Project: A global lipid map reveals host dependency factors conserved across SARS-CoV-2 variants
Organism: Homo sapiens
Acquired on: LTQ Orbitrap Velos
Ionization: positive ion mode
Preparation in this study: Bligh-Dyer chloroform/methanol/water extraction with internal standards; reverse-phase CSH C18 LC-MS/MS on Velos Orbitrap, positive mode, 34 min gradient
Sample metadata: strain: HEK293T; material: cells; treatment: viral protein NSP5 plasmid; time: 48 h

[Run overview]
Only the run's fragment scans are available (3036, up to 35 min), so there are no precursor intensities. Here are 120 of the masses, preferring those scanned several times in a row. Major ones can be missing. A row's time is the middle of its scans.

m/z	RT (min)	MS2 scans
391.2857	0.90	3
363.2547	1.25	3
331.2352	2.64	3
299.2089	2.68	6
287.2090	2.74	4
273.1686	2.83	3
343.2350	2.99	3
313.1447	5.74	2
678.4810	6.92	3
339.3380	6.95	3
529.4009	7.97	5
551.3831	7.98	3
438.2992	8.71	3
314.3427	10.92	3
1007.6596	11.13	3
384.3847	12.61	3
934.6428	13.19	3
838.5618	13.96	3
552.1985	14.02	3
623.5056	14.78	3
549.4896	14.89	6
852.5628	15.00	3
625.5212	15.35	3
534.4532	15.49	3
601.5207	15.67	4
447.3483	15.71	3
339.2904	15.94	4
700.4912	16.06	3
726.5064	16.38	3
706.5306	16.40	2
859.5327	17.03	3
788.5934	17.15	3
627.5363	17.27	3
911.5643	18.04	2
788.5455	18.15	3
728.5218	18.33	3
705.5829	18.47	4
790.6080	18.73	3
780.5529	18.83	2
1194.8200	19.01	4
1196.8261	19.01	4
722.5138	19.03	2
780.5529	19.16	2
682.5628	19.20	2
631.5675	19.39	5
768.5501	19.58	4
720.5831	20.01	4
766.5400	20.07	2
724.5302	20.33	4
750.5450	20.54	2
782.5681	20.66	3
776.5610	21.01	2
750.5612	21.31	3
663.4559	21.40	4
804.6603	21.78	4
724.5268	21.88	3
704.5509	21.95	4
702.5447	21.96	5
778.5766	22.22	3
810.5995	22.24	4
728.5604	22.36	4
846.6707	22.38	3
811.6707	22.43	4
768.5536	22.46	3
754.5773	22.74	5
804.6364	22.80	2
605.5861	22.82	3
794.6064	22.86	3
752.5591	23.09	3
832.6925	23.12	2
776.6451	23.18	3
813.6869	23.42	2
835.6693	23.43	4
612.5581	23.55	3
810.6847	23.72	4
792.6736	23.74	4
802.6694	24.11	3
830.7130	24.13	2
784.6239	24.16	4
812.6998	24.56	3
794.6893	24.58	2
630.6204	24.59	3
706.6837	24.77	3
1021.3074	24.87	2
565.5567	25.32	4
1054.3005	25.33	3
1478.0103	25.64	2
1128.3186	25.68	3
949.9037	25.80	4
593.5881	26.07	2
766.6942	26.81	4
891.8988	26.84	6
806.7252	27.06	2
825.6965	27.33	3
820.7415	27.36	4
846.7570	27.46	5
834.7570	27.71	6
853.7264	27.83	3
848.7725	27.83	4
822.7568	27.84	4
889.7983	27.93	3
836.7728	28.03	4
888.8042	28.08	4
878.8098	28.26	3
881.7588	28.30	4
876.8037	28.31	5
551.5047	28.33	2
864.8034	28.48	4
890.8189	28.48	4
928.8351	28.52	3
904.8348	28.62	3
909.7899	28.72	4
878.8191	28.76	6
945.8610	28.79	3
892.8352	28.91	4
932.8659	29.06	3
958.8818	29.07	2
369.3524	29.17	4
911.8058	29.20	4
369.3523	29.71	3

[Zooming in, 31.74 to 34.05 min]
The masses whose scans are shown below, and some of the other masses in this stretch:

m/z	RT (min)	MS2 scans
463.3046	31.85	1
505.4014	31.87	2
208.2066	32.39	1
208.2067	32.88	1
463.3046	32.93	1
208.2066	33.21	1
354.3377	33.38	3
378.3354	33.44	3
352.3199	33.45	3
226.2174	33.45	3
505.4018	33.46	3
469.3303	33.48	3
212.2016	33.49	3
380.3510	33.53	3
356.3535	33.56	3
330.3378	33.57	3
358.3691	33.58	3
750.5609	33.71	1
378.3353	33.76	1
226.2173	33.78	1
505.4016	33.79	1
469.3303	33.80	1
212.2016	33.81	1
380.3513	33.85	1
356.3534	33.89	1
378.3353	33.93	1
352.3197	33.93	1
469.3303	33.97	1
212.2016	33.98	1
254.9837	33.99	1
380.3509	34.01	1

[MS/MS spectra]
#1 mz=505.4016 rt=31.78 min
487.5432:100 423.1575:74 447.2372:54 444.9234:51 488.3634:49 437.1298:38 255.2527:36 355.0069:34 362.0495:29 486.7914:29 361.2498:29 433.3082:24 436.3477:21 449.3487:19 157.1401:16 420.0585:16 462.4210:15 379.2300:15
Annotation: Ion formula probably C30H53N2O4+. A better scan would help confirm this. Much of the strong signal is not assigned to this ion.

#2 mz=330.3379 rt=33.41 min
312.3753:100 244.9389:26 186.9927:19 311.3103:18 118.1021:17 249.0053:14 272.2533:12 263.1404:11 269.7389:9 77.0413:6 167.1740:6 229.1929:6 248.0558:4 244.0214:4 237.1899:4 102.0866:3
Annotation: Ion formula probably C20H44NO2+. Much of the strong signal is not assigned to this ion.

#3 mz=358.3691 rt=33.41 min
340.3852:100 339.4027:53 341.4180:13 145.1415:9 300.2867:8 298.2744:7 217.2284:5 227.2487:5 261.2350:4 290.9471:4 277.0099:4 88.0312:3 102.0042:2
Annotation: Ion formula probably C22H48NO2+. Much of the strong signal is not assigned to this ion.

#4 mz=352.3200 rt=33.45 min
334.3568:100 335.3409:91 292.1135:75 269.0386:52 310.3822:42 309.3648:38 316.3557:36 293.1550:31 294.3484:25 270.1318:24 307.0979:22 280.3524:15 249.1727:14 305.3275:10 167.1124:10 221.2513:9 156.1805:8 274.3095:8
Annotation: Ion formula probably C20H43NNaO2+. This ion alone may not settle the call. Much of the strong signal is not assigned to this ion.

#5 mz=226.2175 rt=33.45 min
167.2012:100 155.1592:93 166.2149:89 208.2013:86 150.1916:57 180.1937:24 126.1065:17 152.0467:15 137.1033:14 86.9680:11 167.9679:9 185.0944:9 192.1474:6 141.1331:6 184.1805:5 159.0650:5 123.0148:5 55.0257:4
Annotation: Ion formula probably C14H28NO+. A better scan would help confirm this. Much of the strong signal is not assigned to this ion.

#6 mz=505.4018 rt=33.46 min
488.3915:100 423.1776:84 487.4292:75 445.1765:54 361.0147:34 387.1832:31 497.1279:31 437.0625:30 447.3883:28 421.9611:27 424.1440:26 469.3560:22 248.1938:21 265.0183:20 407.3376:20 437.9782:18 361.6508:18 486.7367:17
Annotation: Ion formula probably C30H53N2O4+. A better scan would help confirm this. Much of the strong signal is not assigned to this ion.

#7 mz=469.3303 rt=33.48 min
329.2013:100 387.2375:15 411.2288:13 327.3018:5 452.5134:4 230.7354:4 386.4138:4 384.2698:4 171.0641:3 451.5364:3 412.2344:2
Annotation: Ion formula probably C28H46NaO4+. A better scan would help confirm this. Much of the strong signal is not assigned to this ion.

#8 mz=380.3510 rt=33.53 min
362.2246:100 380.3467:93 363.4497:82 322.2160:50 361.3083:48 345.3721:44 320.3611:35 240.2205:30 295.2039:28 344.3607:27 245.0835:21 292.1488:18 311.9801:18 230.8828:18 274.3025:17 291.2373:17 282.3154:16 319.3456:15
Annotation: Ion formula probably C22H47NNaO2+. This ion alone may not settle the call. Much of the strong signal is not assigned to this ion.

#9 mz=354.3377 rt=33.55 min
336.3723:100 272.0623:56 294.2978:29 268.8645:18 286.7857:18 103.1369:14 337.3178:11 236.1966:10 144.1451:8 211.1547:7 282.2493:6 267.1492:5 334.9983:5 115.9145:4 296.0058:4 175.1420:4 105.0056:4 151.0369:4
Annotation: Ion formula probably C22H44NO2+. Much of the strong signal is not assigned to this ion.

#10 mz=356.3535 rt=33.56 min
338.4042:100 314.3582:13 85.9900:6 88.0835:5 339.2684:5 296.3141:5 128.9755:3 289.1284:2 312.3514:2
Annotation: Ion formula C22H46NO2+; adduct and structure open. Much of the strong signal is not assigned to this ion.

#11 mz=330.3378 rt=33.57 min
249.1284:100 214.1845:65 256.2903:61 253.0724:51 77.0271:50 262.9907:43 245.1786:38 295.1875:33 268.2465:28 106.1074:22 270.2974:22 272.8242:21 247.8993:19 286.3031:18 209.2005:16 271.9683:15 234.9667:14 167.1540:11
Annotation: Ion formula probably C20H44NO2+. A better scan would help confirm this. Much of the strong signal is not assigned to this ion.

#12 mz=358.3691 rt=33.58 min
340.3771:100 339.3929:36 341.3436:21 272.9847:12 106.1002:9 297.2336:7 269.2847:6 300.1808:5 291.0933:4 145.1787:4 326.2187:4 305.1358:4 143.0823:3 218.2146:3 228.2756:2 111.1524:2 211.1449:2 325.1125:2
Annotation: Ion formula C22H48NO2+; adduct and structure open.

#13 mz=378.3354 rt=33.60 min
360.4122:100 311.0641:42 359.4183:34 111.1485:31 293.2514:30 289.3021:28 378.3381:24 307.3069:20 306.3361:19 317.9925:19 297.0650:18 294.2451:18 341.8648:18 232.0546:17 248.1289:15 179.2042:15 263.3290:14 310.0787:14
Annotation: Ion formula C22H45NNaO2+; adduct and structure open. This ion alone may not settle the call. Much of the strong signal is not assigned to this ion.

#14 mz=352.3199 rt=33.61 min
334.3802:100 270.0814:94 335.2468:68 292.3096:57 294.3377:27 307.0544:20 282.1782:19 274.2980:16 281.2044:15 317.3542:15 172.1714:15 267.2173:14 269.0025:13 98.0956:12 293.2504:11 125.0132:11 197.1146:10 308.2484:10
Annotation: Ion formula probably C20H43NNaO2+. This ion alone may not settle the call. Much of the strong signal is not assigned to this ion.

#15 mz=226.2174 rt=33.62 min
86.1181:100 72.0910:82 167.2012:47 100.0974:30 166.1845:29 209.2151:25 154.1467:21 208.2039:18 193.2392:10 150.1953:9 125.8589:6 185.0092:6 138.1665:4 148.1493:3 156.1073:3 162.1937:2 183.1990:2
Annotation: Ion formula probably C14H28NO+. A better scan would help confirm this. Much of the strong signal is not assigned to this ion.

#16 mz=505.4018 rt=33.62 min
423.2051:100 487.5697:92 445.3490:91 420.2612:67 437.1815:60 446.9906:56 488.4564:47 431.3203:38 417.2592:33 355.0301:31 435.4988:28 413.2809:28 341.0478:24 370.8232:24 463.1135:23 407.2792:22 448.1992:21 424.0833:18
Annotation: Ion formula probably C30H53N2O4+. A better scan would help confirm this. Much of the strong signal is not assigned to this ion.

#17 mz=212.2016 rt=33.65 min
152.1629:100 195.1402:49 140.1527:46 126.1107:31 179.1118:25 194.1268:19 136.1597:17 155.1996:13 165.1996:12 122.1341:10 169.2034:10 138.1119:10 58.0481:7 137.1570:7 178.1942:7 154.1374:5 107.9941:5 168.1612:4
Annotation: Ion formula probably C13H26NO+. Much of the strong signal is not assigned to this ion.

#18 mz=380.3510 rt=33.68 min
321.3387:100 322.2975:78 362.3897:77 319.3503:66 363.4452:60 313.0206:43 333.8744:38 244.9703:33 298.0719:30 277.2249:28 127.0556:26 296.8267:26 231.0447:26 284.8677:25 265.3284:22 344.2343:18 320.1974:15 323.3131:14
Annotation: Ion formula probably C22H47NNaO2+. This ion alone may not settle the call. Much of the strong signal is not assigned to this ion.

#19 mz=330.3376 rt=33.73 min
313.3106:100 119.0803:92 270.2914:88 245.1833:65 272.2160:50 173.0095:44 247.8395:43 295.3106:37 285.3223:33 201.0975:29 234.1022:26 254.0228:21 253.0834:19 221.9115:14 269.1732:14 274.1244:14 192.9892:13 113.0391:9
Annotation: Ion formula C20H44NO2+; adduct and structure open. Much of the strong signal is not assigned to this ion.

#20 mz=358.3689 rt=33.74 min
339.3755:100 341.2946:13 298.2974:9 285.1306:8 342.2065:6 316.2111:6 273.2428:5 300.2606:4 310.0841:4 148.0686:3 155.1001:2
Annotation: Ion formula probably C22H48NO2+.

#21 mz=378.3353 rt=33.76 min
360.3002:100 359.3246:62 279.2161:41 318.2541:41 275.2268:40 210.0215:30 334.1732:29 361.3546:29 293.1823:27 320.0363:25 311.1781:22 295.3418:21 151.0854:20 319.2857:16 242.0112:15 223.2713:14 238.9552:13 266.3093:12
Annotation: Ion formula C22H45NNaO2+; adduct and structure open. This ion alone may not settle the call. Much of the strong signal is not assigned to this ion.

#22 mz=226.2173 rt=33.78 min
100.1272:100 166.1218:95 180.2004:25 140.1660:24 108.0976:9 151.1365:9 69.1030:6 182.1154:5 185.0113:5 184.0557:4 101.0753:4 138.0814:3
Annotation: Ion formula probably C14H28NO+. A better scan would help confirm this. Much of the strong signal is not assigned to this ion.

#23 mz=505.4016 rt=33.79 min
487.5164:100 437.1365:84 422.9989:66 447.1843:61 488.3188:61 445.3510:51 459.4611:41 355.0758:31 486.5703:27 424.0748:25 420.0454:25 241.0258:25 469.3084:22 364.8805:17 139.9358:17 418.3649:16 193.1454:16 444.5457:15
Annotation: Ion formula probably C30H53N2O4+. A better scan would help confirm this. Much of the strong signal is not assigned to this ion.

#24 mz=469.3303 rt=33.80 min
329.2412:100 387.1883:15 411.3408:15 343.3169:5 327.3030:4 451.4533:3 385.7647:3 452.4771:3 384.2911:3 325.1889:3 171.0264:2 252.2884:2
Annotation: Ion formula probably C28H46NaO4+. A better scan would help confirm this. Much of the strong signal is not assigned to this ion.

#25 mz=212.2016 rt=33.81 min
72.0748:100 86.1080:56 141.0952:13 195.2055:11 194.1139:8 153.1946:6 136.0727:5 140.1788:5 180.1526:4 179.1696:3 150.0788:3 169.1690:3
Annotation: Ion formula probably C13H26NO+. Much of the strong signal is not assigned to this ion.

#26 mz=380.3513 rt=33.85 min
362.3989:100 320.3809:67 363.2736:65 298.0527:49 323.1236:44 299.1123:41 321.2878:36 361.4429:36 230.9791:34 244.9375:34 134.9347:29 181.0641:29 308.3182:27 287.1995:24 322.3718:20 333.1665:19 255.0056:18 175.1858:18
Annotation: Ion formula C22H47NNaO2+; adduct and structure open. This ion alone may not settle the call. Much of the strong signal is not assigned to this ion.

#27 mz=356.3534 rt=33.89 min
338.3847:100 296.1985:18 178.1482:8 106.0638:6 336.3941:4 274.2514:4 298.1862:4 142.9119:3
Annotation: Ion formula C22H46NO2+; adduct and structure open. Much of the strong signal is not assigned to this ion.

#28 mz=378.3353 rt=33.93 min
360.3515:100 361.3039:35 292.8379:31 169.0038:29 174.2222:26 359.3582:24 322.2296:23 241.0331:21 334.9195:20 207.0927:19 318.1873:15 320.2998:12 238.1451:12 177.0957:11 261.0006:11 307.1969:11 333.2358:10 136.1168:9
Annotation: Ion formula C22H45NNaO2+; adduct and structure open. This ion alone may not settle the call. Much of the strong signal is not assigned to this ion.

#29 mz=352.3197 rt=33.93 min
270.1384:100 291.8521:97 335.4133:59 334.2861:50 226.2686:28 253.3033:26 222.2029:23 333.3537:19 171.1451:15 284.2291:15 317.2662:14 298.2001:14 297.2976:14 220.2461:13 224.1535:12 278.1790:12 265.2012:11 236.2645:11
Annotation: Ion formula probably C20H43NNaO2+. This ion alone may not settle the call. Much of the strong signal is not assigned to this ion.

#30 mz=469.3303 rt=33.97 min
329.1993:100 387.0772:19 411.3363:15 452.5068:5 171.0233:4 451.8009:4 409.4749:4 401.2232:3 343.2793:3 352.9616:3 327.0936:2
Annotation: Ion formula probably C28H46NaO4+. A better scan would help confirm this. Much of the strong signal is not assigned to this ion.

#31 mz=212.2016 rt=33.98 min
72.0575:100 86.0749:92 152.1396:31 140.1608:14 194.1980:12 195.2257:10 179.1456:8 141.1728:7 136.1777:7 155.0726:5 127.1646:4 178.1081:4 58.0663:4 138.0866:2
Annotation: Ion formula probably C13H26NO+. Much of the strong signal is not assigned to this ion.

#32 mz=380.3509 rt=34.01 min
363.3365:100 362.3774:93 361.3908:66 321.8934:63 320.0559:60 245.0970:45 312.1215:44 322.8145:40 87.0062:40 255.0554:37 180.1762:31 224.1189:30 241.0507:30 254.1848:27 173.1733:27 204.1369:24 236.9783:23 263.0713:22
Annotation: Ion formula probably C22H47NNaO2+. This ion alone may not settle the call.

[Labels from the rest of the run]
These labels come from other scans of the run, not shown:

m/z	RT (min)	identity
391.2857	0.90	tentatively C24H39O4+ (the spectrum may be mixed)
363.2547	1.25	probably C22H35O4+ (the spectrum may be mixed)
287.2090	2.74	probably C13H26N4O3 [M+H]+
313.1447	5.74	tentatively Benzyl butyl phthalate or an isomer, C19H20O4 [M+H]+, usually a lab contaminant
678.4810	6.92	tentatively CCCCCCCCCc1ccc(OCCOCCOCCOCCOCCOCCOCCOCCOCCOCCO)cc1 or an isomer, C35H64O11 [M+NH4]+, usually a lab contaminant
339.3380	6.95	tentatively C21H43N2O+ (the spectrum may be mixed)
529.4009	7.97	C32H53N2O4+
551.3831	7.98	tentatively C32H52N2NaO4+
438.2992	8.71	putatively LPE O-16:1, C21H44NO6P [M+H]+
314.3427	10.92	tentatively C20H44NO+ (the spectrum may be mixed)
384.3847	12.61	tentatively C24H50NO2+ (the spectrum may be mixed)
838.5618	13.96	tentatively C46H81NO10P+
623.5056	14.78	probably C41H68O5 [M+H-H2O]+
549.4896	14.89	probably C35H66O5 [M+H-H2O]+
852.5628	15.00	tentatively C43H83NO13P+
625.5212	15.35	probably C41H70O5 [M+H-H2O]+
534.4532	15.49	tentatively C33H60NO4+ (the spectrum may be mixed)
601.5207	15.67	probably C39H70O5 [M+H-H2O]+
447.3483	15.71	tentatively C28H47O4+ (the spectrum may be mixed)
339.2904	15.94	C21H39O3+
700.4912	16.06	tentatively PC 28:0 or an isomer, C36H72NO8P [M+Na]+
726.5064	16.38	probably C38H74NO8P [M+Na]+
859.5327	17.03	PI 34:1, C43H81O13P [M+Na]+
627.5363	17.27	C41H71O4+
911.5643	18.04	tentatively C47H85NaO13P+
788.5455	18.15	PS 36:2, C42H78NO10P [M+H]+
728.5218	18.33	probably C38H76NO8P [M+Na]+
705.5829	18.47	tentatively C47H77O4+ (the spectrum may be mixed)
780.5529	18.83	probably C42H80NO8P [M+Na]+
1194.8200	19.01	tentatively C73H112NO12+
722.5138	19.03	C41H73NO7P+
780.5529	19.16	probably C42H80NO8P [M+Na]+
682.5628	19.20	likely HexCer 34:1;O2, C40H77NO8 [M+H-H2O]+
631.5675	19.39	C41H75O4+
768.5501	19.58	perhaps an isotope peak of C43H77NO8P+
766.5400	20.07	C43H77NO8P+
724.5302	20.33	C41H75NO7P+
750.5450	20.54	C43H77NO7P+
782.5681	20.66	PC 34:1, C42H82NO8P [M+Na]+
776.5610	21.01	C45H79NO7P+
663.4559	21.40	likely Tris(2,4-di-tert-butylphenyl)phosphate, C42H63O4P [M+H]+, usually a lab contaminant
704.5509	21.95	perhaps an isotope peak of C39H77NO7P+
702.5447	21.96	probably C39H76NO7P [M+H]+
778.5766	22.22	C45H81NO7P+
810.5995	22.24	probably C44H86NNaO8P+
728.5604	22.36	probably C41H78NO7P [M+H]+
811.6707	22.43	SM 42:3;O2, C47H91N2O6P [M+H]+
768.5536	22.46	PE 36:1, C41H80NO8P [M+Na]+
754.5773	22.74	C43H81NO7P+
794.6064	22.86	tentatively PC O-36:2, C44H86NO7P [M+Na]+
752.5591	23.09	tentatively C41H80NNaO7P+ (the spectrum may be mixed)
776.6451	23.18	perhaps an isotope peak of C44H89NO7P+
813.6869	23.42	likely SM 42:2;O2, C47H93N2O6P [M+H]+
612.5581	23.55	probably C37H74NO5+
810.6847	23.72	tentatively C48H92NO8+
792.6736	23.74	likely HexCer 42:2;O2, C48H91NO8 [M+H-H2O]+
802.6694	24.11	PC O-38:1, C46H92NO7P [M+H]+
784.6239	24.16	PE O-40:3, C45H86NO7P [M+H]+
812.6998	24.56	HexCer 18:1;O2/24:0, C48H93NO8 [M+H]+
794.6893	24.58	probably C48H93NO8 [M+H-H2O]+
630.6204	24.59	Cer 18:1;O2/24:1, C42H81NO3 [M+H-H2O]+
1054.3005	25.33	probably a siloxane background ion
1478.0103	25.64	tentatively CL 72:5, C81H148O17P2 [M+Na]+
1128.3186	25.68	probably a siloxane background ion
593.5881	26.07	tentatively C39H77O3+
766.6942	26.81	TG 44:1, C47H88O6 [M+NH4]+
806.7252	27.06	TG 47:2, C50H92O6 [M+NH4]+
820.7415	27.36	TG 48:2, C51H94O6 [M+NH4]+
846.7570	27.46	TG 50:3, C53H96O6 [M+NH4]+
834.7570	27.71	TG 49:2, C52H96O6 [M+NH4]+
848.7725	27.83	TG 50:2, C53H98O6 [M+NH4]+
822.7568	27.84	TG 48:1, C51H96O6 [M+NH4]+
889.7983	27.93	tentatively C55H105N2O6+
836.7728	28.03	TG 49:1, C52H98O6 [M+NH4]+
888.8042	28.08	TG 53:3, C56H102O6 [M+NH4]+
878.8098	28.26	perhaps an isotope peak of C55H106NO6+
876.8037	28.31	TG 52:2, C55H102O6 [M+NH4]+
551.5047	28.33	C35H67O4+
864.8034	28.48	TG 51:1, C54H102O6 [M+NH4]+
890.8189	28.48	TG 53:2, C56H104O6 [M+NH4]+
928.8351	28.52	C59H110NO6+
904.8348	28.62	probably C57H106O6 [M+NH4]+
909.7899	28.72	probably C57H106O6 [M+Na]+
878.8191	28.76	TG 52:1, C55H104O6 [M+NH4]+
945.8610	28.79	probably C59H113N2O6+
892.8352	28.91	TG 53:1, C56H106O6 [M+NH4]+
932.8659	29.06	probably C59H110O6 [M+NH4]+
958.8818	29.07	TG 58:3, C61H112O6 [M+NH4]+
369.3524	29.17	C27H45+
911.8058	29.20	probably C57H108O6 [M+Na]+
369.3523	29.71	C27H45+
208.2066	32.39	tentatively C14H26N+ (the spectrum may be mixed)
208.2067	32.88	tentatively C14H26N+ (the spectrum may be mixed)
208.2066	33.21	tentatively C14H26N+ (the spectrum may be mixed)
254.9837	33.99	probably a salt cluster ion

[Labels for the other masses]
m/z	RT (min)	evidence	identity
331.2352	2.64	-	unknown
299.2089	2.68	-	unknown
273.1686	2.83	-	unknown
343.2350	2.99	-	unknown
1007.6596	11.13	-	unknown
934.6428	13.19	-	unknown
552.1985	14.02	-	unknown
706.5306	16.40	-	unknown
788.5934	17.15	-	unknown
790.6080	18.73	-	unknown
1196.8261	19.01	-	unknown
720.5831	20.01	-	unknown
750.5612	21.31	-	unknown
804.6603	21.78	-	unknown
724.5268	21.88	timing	probably [M+Na]+ of the molecule that gives 702.5447 (C39H76NO7P)
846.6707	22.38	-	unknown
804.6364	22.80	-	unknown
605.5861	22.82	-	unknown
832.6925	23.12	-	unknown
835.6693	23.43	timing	probably [M+Na]+ of the molecule that gives 813.6869 (likely SM 42:2;O2)
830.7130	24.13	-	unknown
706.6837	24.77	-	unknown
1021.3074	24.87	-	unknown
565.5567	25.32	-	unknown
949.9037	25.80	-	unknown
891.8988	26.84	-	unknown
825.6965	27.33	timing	probably [M+Na]+ of the molecule that gives 820.7415 (TG 48:2)
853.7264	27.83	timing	probably [M+Na]+ of the molecule that gives 848.7725 (TG 50:2)
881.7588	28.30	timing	probably [M+Na]+ of the molecule that gives 876.8037 (TG 52:2)
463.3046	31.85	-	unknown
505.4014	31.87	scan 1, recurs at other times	tentatively C30H53N2O4+ (the spectrum may be mixed) (perhaps background, or a peak's tail)
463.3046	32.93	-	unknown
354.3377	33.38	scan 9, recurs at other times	tentatively C22H44NO2+ (the spectrum may be mixed) (perhaps background, or a peak's tail)
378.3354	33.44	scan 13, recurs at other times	probably C22H45NNaO2+ (the spectrum may be mixed) (perhaps background, or a peak's tail)
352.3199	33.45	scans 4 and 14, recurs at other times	tentatively C20H43NNaO2+ (the spectrum may be mixed) (perhaps background, or a peak's tail)
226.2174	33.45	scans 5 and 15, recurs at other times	tentatively C14H28NO+ (the spectrum may be mixed) (perhaps background, or a peak's tail)
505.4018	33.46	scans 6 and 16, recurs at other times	tentatively C30H53N2O4+ (the spectrum may be mixed) (perhaps background, or a peak's tail)
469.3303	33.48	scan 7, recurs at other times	tentatively C28H46NaO4+ (the spectrum may be mixed) (perhaps background, or a peak's tail)
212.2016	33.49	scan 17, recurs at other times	tentatively C13H26NO+ (the spectrum may be mixed) (perhaps background, or a peak's tail)
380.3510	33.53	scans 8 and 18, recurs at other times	tentatively C22H47NNaO2+ (the spectrum may be mixed) (perhaps background, or a peak's tail)
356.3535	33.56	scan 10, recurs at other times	probably C22H46NO2+ (the spectrum may be mixed) (perhaps background, or a peak's tail)
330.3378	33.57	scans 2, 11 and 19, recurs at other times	tentatively C20H44NO2+ (the spectrum may be mixed) (perhaps background, or a peak's tail)
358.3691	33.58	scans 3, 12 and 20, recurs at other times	tentatively C22H48NO2+ (the spectrum may be mixed) (perhaps background, or a peak's tail)
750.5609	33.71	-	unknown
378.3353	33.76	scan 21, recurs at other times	probably C22H45NNaO2+ (the spectrum may be mixed) (perhaps background, or a peak's tail)
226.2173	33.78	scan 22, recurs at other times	tentatively C14H28NO+ (the spectrum may be mixed) (perhaps background, or a peak's tail)
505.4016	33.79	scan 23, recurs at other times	tentatively C30H53N2O4+ (the spectrum may be mixed) (perhaps background, or a peak's tail)
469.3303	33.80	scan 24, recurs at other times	tentatively C28H46NaO4+ (the spectrum may be mixed) (perhaps background, or a peak's tail)
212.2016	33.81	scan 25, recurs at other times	tentatively C13H26NO+ (the spectrum may be mixed) (perhaps background, or a peak's tail)
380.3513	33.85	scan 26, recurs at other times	probably C22H47NNaO2+ (the spectrum may be mixed) (perhaps background, or a peak's tail)
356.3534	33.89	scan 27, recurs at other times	probably C22H46NO2+ (the spectrum may be mixed) (perhaps background, or a peak's tail)
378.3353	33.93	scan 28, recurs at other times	probably C22H45NNaO2+ (the spectrum may be mixed) (perhaps background, or a peak's tail)
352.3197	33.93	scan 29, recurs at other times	tentatively C20H43NNaO2+ (the spectrum may be mixed) (perhaps background, or a peak's tail)
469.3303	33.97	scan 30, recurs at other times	tentatively C28H46NaO4+ (the spectrum may be mixed) (perhaps background, or a peak's tail)
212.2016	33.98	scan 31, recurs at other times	tentatively C13H26NO+ (the spectrum may be mixed) (perhaps background, or a peak's tail)
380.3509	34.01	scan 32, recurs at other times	tentatively C22H47NNaO2+ (perhaps background, or a peak's tail)

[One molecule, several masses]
- At 21.96 min, 2 masses probably come from one molecule, C39H76NO7P: 702.5447 [M+H]+ and 724.5268 [M+Na]+.
- At 23.42 min, 2 masses probably come from one molecule, likely SM 42:2;O2 (C47H93N2O6P): 813.6869 [M+H]+ and 835.6693 [M+Na]+.
- At 27.36 min, 2 masses probably come from one molecule, TG 48:2 (C51H94O6): 820.7415 [M+NH4]+ and 825.6965 [M+Na]+.
- At 27.83 min, 2 masses probably come from one molecule, TG 50:2 (C53H98O6): 848.7725 [M+NH4]+ and 853.7264 [M+Na]+.
- At 28.31 min, 2 masses probably come from one molecule, TG 52:2 (C55H102O6): 876.8037 [M+NH4]+ and 881.7588 [M+Na]+.